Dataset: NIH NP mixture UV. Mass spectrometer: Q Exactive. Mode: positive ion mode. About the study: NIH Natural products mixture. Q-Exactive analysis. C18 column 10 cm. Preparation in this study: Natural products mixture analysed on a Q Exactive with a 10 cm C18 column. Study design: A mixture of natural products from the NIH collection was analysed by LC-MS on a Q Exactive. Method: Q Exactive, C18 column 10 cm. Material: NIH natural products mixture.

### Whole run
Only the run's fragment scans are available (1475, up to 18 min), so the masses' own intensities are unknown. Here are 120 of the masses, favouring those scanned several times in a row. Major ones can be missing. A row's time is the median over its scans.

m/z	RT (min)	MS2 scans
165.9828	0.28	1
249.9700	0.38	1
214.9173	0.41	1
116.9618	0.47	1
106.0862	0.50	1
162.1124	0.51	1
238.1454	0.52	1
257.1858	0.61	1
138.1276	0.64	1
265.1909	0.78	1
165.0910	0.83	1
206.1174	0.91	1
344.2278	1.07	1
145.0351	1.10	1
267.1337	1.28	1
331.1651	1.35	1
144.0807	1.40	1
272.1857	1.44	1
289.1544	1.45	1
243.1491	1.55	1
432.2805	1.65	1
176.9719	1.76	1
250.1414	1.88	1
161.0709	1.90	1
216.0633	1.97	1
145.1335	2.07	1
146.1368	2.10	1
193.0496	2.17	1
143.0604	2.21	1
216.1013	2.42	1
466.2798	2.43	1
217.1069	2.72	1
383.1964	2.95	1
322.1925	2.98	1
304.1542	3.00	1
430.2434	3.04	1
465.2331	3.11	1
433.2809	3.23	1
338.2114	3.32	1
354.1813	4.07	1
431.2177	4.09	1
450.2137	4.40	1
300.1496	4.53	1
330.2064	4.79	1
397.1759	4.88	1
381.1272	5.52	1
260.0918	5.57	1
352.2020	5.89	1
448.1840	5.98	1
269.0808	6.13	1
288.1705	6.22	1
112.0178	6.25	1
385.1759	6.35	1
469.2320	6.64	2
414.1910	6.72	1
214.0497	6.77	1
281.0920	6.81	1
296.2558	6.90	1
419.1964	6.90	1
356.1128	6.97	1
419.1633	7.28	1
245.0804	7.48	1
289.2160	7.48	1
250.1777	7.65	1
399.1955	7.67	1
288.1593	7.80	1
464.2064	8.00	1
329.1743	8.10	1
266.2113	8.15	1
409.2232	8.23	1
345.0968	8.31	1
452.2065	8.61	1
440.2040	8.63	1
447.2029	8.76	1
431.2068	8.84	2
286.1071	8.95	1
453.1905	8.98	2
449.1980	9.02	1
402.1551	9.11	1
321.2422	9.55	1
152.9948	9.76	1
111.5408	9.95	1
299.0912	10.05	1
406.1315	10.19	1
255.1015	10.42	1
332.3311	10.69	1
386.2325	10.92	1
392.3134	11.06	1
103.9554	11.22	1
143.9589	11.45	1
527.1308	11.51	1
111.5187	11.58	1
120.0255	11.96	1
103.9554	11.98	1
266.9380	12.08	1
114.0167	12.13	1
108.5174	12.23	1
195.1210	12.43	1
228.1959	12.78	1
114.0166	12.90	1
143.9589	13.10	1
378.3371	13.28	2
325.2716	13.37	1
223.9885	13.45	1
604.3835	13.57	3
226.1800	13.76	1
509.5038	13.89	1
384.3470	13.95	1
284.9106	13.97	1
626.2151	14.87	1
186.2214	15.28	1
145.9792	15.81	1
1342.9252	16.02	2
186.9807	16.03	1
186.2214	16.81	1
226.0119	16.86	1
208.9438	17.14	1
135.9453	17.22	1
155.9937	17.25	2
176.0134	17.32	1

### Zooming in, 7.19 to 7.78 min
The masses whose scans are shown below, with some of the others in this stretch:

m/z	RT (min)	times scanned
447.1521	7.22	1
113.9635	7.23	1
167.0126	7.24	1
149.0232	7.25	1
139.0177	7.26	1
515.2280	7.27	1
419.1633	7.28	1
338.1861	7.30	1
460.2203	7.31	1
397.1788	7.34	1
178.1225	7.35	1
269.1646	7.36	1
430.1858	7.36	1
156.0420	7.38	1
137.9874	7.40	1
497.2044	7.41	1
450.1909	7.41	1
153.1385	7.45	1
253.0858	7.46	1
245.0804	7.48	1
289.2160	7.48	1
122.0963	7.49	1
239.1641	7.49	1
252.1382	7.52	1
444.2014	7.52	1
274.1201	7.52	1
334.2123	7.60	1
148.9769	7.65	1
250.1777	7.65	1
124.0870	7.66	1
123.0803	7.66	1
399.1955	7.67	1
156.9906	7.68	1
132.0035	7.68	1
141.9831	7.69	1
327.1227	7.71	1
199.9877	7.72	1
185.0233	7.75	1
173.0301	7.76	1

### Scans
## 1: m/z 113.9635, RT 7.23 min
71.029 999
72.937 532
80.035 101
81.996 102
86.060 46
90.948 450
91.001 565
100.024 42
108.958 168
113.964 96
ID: Probably not a sample metabolite as such: iron adduct ion, FeC2H4NO+. Estimated probability 0.97.

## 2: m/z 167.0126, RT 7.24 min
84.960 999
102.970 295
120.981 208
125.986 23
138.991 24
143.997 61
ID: Reads as inorganic or metal-containing ion. Estimated probability 0.80.

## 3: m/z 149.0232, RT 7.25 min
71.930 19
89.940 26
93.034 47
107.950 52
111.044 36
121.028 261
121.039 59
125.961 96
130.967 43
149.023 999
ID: Composition C8H5O3+; not identified further. Estimated probability 1.00.
Peak assignments: 93.034 C6H5O+ loss of C2O2; 121.028 C7H5O2+ loss of CO; 149.023 precursor

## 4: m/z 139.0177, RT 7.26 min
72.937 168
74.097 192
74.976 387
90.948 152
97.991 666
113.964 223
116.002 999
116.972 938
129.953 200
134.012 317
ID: Reads as inorganic or metal-containing ion. Estimated probability 0.80.

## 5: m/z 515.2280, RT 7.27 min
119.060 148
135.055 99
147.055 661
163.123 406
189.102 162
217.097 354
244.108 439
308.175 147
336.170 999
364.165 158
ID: Level 3: C29H30N4O5 | [M+H]+ | CC(C)C1C(=O)Nc2ccccc2N1C(=O)NC(Cc1ccccc1)C(=O)NC(C(=O)O)c1ccccc1 or isomer.
Peak assignments: 119.060 C7H7N2+; 135.055 C7H7N2O+; 147.055 C8H7N2O+; 163.123 C10H15N2+; 189.102 C11H13N2O+; 217.097 C12H13N2O2+; 244.108 C13H14N3O2+; 308.175 C19H22N3O+; 336.170 C20H22N3O2+

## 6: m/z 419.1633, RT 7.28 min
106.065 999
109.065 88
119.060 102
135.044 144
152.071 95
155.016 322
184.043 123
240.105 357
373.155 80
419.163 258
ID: Ion C21H27N2O5S+, likely [M+H]+ of C21H26N2O5S; structure open. Estimated probability 0.99.
Peak assignments: 106.065 C7H8N+; 109.065 C7H9O+; 119.060 C7H7N2+; 135.044 C8H7O2+; 152.071 C8H10NO2+; 155.016 C7H7O2S+; 184.043 C8H10NO2S+; 240.105 C12H18NO2S+; 419.163 precursor
Candidates for C21H26N2O5S [M+H]+, with the chance of each: Cc1ccc(S(=O)(=O)NC(CC(C)C)C(=O)NC(C(=O)O)c2ccccc2)cc1 (in silico), p=21%; something else, p=79%

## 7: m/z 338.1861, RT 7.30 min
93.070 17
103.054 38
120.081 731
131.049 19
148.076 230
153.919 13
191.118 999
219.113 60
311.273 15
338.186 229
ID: [M+H]+ of C20H23N3O2; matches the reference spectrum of c1cccc(CC(N)C(=O)N2CC3CC(C2)c2cccc(=O)n2C3)c1.
Peak assignments: 103.054 C8H7+; 120.081 C8H10N+ phenylalanine immonium; 131.049 C9H7O+; 148.076 C9H10NO+ (piece *C(=O)C(N)Cc1ccccc1); 191.118 C11H15N2O+ (piece *N1CC2CC(C1)c1cccc(=O)n1C2); 219.113 C12H15N2O2+ (piece *C(=O)N1CC2CC(C1)c1cccc(=O)n1C2); 338.186 precursor

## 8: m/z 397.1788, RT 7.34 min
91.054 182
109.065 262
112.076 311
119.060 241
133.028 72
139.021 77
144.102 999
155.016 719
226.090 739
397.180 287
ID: Ion C19H29N2O5S+, likely [M+H]+ of C19H28N2O5S; structure open. Estimated probability 1.00.
Peak assignments: 91.054 C7H7+; 109.065 C7H9O+; 112.076 C6H10NO+; 119.060 C7H7N2+; 133.028 C8H5O2+; 139.021 C7H7OS+; 144.102 C7H14NO2+; 155.016 C7H7O2S+; 226.090 C11H16NO2S+; 397.180 precursor
Candidates for C19H28N2O5S [M+H]+, with the chance of each: COC(=O)C1CCN(C(=O)C(NS(=O)(=O)c2ccc(C)cc2)C(C)C)CC1 (in silico), p=21%; something else, p=79%

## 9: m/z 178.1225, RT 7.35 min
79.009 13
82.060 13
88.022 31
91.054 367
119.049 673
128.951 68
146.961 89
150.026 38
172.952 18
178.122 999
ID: Composition C11H16NO+; not identified further. Estimated probability 1.00.
Peak assignments: 91.054 C7H7+ loss of C4H9NO; 119.049 C8H7O+ loss of C3H9N; 178.122 precursor

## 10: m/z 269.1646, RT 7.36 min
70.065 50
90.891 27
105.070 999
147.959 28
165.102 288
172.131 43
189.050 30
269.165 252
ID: Ion C17H21N2O+, likely [M+H]+ of C17H20N2O; structure open. Estimated probability 0.95.
Peak assignments: 70.065 C4H8N+; 105.070 C8H9+; 165.102 C9H13N2O+; 269.165 precursor
Candidates for C17H20N2O [M+H]+, with the chance of each: 1,3-Diphenethylurea, O=C(NCCc1ccccc1)NCCc1ccccc1, p=10%; something else, p=90%

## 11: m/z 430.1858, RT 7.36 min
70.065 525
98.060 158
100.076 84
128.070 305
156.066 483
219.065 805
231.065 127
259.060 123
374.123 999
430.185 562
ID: [M+H]+ of C23H27NO7; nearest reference O(CC(=O)N1CCCC1C(=O)O)c1cc2c(c3oc(=O)c(C)c(C)c13)CCC(C)(C)O2, or a close isomer.
Peak assignments: 98.060 C5H8NO+; 100.076 C5H10NO+; 128.070 C6H10NO2+; 156.066 C7H10NO3+; 219.065 C12H11O4+; 231.065 C13H11O4+; 259.060 C14H11O5+; 374.123 C19H20NO7+ loss of C4H8; 430.185 precursor

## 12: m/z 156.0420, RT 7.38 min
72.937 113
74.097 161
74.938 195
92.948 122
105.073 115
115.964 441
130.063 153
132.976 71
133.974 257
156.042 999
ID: Reads as inorganic or metal-containing ion. Estimated probability 0.80.

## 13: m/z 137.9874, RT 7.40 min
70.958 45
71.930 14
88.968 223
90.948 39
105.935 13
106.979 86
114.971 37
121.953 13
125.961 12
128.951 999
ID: Reads as inorganic or metal-containing ion. Estimated probability 0.80.

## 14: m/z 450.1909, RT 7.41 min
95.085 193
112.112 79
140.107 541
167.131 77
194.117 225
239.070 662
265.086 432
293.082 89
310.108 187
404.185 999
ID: [M+H]+ of C26H27NO6: CC(Oc1ccc2c(-c3ccccc3)cc(=O)oc2c1)C(=O)NCC1CCC(C(=O)O)CC1, or an isomer much like it. Estimated probability 0.98.
Peak assignments: 95.085 C7H11+; 112.112 C7H14N+; 140.107 C8H14NO+; 194.117 C11H16NO2+; 239.070 C15H11O3+; 265.086 C17H13O3+; 310.108 C18H16NO4+; 404.185 C25H26NO4+ loss of CH2O2
Candidates for C26H27NO6 [M+H]+, with the chance of each: CC(Oc1ccc2c(-c3ccccc3)cc(=O)oc2c1)C(=O)NCC1CCC(C(=O)O)CC1, p=41%; CC(Oc1ccc2cc(-c3ccccc3)c(=O)oc2c1)C(=O)NCC1CCC(C(=O)O)CC1, p=33%; something else, p=26%

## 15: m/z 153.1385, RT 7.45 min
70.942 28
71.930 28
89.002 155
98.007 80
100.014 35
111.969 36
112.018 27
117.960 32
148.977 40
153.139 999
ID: Formula: undetermined. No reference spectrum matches.

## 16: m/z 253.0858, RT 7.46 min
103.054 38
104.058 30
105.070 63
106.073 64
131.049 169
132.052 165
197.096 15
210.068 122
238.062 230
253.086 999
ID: Tentative composition C16H13O3+. Estimated probability 0.84.
Peak assignments: 103.054 C8H7+; 105.070 C8H9+; 131.049 C9H7O+; 197.096 C14H13O+ loss of C2O2; 210.068 C14H10O2+•; 238.062 C15H10O3+•; 253.086 precursor

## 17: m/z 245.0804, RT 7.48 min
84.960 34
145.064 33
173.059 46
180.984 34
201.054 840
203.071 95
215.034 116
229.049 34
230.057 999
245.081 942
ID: Ion C14H13O4+, likely [M+H]+ of C14H12O4; structure open. Estimated probability 0.95.
Peak assignments: 173.059 C11H9O2+ loss of C3H4O2; 201.054 C12H9O3+ loss of C2H4O; 203.071 C12H11O3+ loss of C2H2O; 215.034 C12H7O4+ loss of C2H6; 230.057 C13H10O4+•; 245.081 precursor
Candidates for C14H12O4 [M+H]+, with the chance of each: 4-methoxy-3,6-dimethylfuro[3,2-g]chromen-7-one, COc1c2cc(C)c(=O)oc2cc2occ(C)c12, p=6%; 5,7-dimethoxybenzo[f][1]benzofuran-4-ol, COc1cc(OC)c2c(O)c3ccoc3cc2c1, p=5%; 9-methoxy-4,7-dimethylfuro[3,2-g]chromen-5-one, COc1c2occc2c(C)c2c(=O)cc(C)oc12, p=4%; something else, p=85%

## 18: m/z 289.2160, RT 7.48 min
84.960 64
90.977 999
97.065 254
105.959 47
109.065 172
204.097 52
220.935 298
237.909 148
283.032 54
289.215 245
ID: Formula: undetermined. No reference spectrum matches.

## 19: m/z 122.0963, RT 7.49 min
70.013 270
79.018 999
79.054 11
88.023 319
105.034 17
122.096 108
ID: Tentative composition C8H12N+. Some main peaks are unassigned, so the spectrum may be mixed.

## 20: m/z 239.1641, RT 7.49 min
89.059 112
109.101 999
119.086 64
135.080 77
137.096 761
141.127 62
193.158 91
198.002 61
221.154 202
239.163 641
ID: Composition C14H23O3+; not identified further. Estimated probability 1.00.
Peak assignments: 109.101 C8H13+; 119.086 C9H11+; 135.080 C9H11O+; 137.096 C9H13O+; 141.127 C9H17O+ loss of C5H6O2; 193.158 C13H21O+ loss of CH2O2; 221.154 C14H21O2+ loss of H2O; 239.163 precursor

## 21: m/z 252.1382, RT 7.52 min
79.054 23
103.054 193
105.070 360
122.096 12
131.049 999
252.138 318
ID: Composition C17H18NO+; not identified further. Estimated probability 1.00. Class: Cinnamic acids and derivatives.
Peak assignments: 103.054 C8H7+; 105.070 C8H9+; 131.049 C9H7O+; 252.138 precursor

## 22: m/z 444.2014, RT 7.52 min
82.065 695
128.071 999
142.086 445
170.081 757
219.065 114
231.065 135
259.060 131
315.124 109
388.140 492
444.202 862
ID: C24H29NO7, [M+H]+: Cc1c(C)c2c(OCC(=O)N3CCC(C(=O)O)CC3)cc3c(c2oc1=O)CCC(C)(C)O3 or an isomer (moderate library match).
Peak assignments: 128.071 C6H10NO2+; 142.086 C7H12NO2+; 170.081 C8H12NO3+; 219.065 C12H11O4+; 231.065 C13H11O4+; 259.060 C14H11O5+; 388.140 C20H22NO7+ loss of C4H8; 444.202 precursor

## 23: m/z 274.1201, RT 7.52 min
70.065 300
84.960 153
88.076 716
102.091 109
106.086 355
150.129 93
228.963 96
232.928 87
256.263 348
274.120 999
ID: Composition C17H17NNaO+; not identified further. Another ion of the same compound would help confirm this.

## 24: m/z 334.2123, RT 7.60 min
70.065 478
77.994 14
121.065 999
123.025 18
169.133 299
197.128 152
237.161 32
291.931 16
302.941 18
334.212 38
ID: Ion C18H28N3O3+, likely [M+H]+ of C18H27N3O3; structure open. Estimated probability 0.99. Class: Carboxylic acids and derivatives.
Peak assignments: 70.065 C4H8N+; 121.065 C8H9O+; 169.133 C9H17N2O+; 197.128 C10H17N2O2+; 334.212 precursor
Candidates for C18H27N3O3 [M+H]+, with the chance of each: COc1ccccc1CNC(=O)C(NC(=O)C1CCCN1)C(C)C (in silico), p=15%; something else, p=85%

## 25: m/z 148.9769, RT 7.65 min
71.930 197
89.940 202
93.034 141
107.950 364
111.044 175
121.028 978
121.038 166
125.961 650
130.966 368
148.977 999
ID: Probably not a sample metabolite as such: iron adduct ion, FeC2H7NO3+. Estimated probability 0.97.

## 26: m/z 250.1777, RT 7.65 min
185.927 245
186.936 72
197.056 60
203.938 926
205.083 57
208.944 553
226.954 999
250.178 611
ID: Reads as inorganic or metal-containing ion. Estimated probability 0.80.

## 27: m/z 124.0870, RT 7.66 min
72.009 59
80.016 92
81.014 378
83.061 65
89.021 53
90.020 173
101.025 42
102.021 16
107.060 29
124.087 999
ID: Ion C6H10N3+, likely [M+H]+ of C6H9N3; structure open.

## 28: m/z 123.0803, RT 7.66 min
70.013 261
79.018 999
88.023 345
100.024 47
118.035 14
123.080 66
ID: Ion C8H11O+, likely [M+H]+ of C8H10O; structure open. Estimated probability 0.91.
Peak assignments: 79.018 C5H3O+ loss of C3H8; 123.080 precursor
Candidates for C8H10O [M+H]+, with the chance of each: 4-Methylbenzyl alcohol, Cc1ccc(CO)cc1, p=26%; something else, p=74%

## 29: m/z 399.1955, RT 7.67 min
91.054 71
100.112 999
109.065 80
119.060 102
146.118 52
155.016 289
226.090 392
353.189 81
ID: Formula candidates: C19H31N2O5S+ 0.31. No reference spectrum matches.

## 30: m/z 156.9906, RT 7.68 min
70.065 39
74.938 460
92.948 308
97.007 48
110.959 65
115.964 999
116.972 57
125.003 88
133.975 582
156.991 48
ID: Reads as inorganic or metal-containing ion. Estimated probability 0.80.

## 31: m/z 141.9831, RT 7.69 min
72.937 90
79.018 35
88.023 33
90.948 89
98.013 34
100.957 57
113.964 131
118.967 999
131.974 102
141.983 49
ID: Reads as inorganic or metal-containing ion. Estimated probability 0.80.

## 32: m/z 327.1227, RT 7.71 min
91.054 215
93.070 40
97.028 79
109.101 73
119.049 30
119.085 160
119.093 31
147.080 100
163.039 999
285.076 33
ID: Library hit: 7-[(E)-3-methyl-4-(4-methyl-5-oxo-2H-furan-2-yl)but-2-enoxy]chromen-2-one; C19H18O5; [M+H]+; CC(=CCOc1ccc2ccc(=O)oc2c1)CC1C=C(C)C(=O)O1.
Peak assignments: 91.054 C7H7+; 93.070 C7H9+; 97.028 C5H5O2+ (piece *C1C=C(C)C(=O)O1); 109.101 C8H13+; 119.085 C9H11+; 147.080 C10H11O+; 163.039 C9H7O3+ (piece *Oc1ccc2ccc(=O)oc2c1)

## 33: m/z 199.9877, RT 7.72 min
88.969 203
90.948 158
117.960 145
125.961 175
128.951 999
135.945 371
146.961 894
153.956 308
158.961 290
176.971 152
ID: Reads as inorganic or metal-containing ion. Estimated probability 0.80.

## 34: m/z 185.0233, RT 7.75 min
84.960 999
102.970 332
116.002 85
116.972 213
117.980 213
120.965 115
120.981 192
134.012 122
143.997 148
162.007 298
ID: Probably not a sample metabolite as such: calcium adduct ion, CaC5H9N2O3+. Estimated probability 0.93.

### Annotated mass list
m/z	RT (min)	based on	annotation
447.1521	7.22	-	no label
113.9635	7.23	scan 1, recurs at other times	probably an iron adduct ion (perhaps background, or a peak's tail)
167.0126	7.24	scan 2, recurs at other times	probably an inorganic or metal-containing ion (perhaps background, or a peak's tail)
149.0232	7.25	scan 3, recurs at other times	C8H5O3+ (perhaps background, or a peak's tail)
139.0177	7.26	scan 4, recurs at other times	probably an inorganic or metal-containing ion (perhaps background, or a peak's tail)
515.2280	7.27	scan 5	tentatively CC(C)C1C(=O)Nc2ccccc2N1C(=O)NC(Cc1ccccc1)C(=O)NC(C(=O)O)c1ccccc1 or an isomer, C29H30N4O5 [M+H]+
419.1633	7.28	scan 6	probably C21H26N2O5S [M+H]+
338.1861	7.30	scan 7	putatively NC(Cc1ccccc1)C(=O)N1CC2CC(C1)c1cccc(=O)n1C2, C20H23N3O2 [M+H]+
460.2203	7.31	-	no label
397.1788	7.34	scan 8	probably C19H28N2O5S [M+H]+
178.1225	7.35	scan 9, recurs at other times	C11H16NO+ (perhaps background, or a peak's tail)
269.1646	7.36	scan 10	probably C17H20N2O [M+H]+
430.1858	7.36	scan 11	tentatively Cc1c(C)c2c(OCC(=O)N3CCCC3C(=O)O)cc3c(c2oc1=O)CCC(C)(C)O3 or an isomer, C23H27NO7 [M+H]+
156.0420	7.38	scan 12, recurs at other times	probably an inorganic or metal-containing ion (perhaps background, or a peak's tail)
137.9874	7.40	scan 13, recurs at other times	probably an inorganic or metal-containing ion (perhaps background, or a peak's tail)
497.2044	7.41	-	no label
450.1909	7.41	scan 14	CC(Oc1ccc2c(-c3ccccc3)cc(=O)oc2c1)C(=O)NCC1CCC(C(=O)O)CC1 or an isomer, C26H27NO6 [M+H]+
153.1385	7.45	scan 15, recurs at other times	no label (perhaps background, or a peak's tail)
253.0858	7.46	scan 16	tentatively C16H13O3+
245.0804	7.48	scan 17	probably C14H12O4 [M+H]+
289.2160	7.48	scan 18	no label
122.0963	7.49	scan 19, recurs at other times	tentatively C8H12N+ (the spectrum may be mixed) (perhaps background, or a peak's tail)
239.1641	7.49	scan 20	C14H23O3+
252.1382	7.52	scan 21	C17H18NO+
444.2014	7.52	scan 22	tentatively Cc1c(C)c2c(OCC(=O)N3CCC(C(=O)O)CC3)cc3c(c2oc1=O)CCC(C)(C)O3 or an isomer, C24H29NO7 [M+H]+
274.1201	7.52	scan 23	probably C17H17NNaO+
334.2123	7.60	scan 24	probably C18H27N3O3 [M+H]+
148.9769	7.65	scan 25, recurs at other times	probably an iron adduct ion (perhaps background, or a peak's tail)
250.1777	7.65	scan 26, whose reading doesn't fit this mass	no label
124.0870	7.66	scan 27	probably C6H9N3 [M+H]+
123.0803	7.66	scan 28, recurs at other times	probably C8H10O [M+H]+ (perhaps background, or a peak's tail)
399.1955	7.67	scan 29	no label
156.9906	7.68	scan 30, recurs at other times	probably an inorganic or metal-containing ion (perhaps background, or a peak's tail)
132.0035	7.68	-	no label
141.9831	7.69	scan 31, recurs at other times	probably an inorganic or metal-containing ion (perhaps background, or a peak's tail)
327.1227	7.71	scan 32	putatively 7-[(E)-3-methyl-4-(4-methyl-5-oxo-2H-furan-2-yl)but-2-enoxy]chromen-2-one, C19H18O5 [M+H]+
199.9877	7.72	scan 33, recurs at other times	probably an inorganic or metal-containing ion (perhaps background, or a peak's tail)
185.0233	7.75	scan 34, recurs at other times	probably a calcium adduct ion (perhaps background, or a peak's tail)
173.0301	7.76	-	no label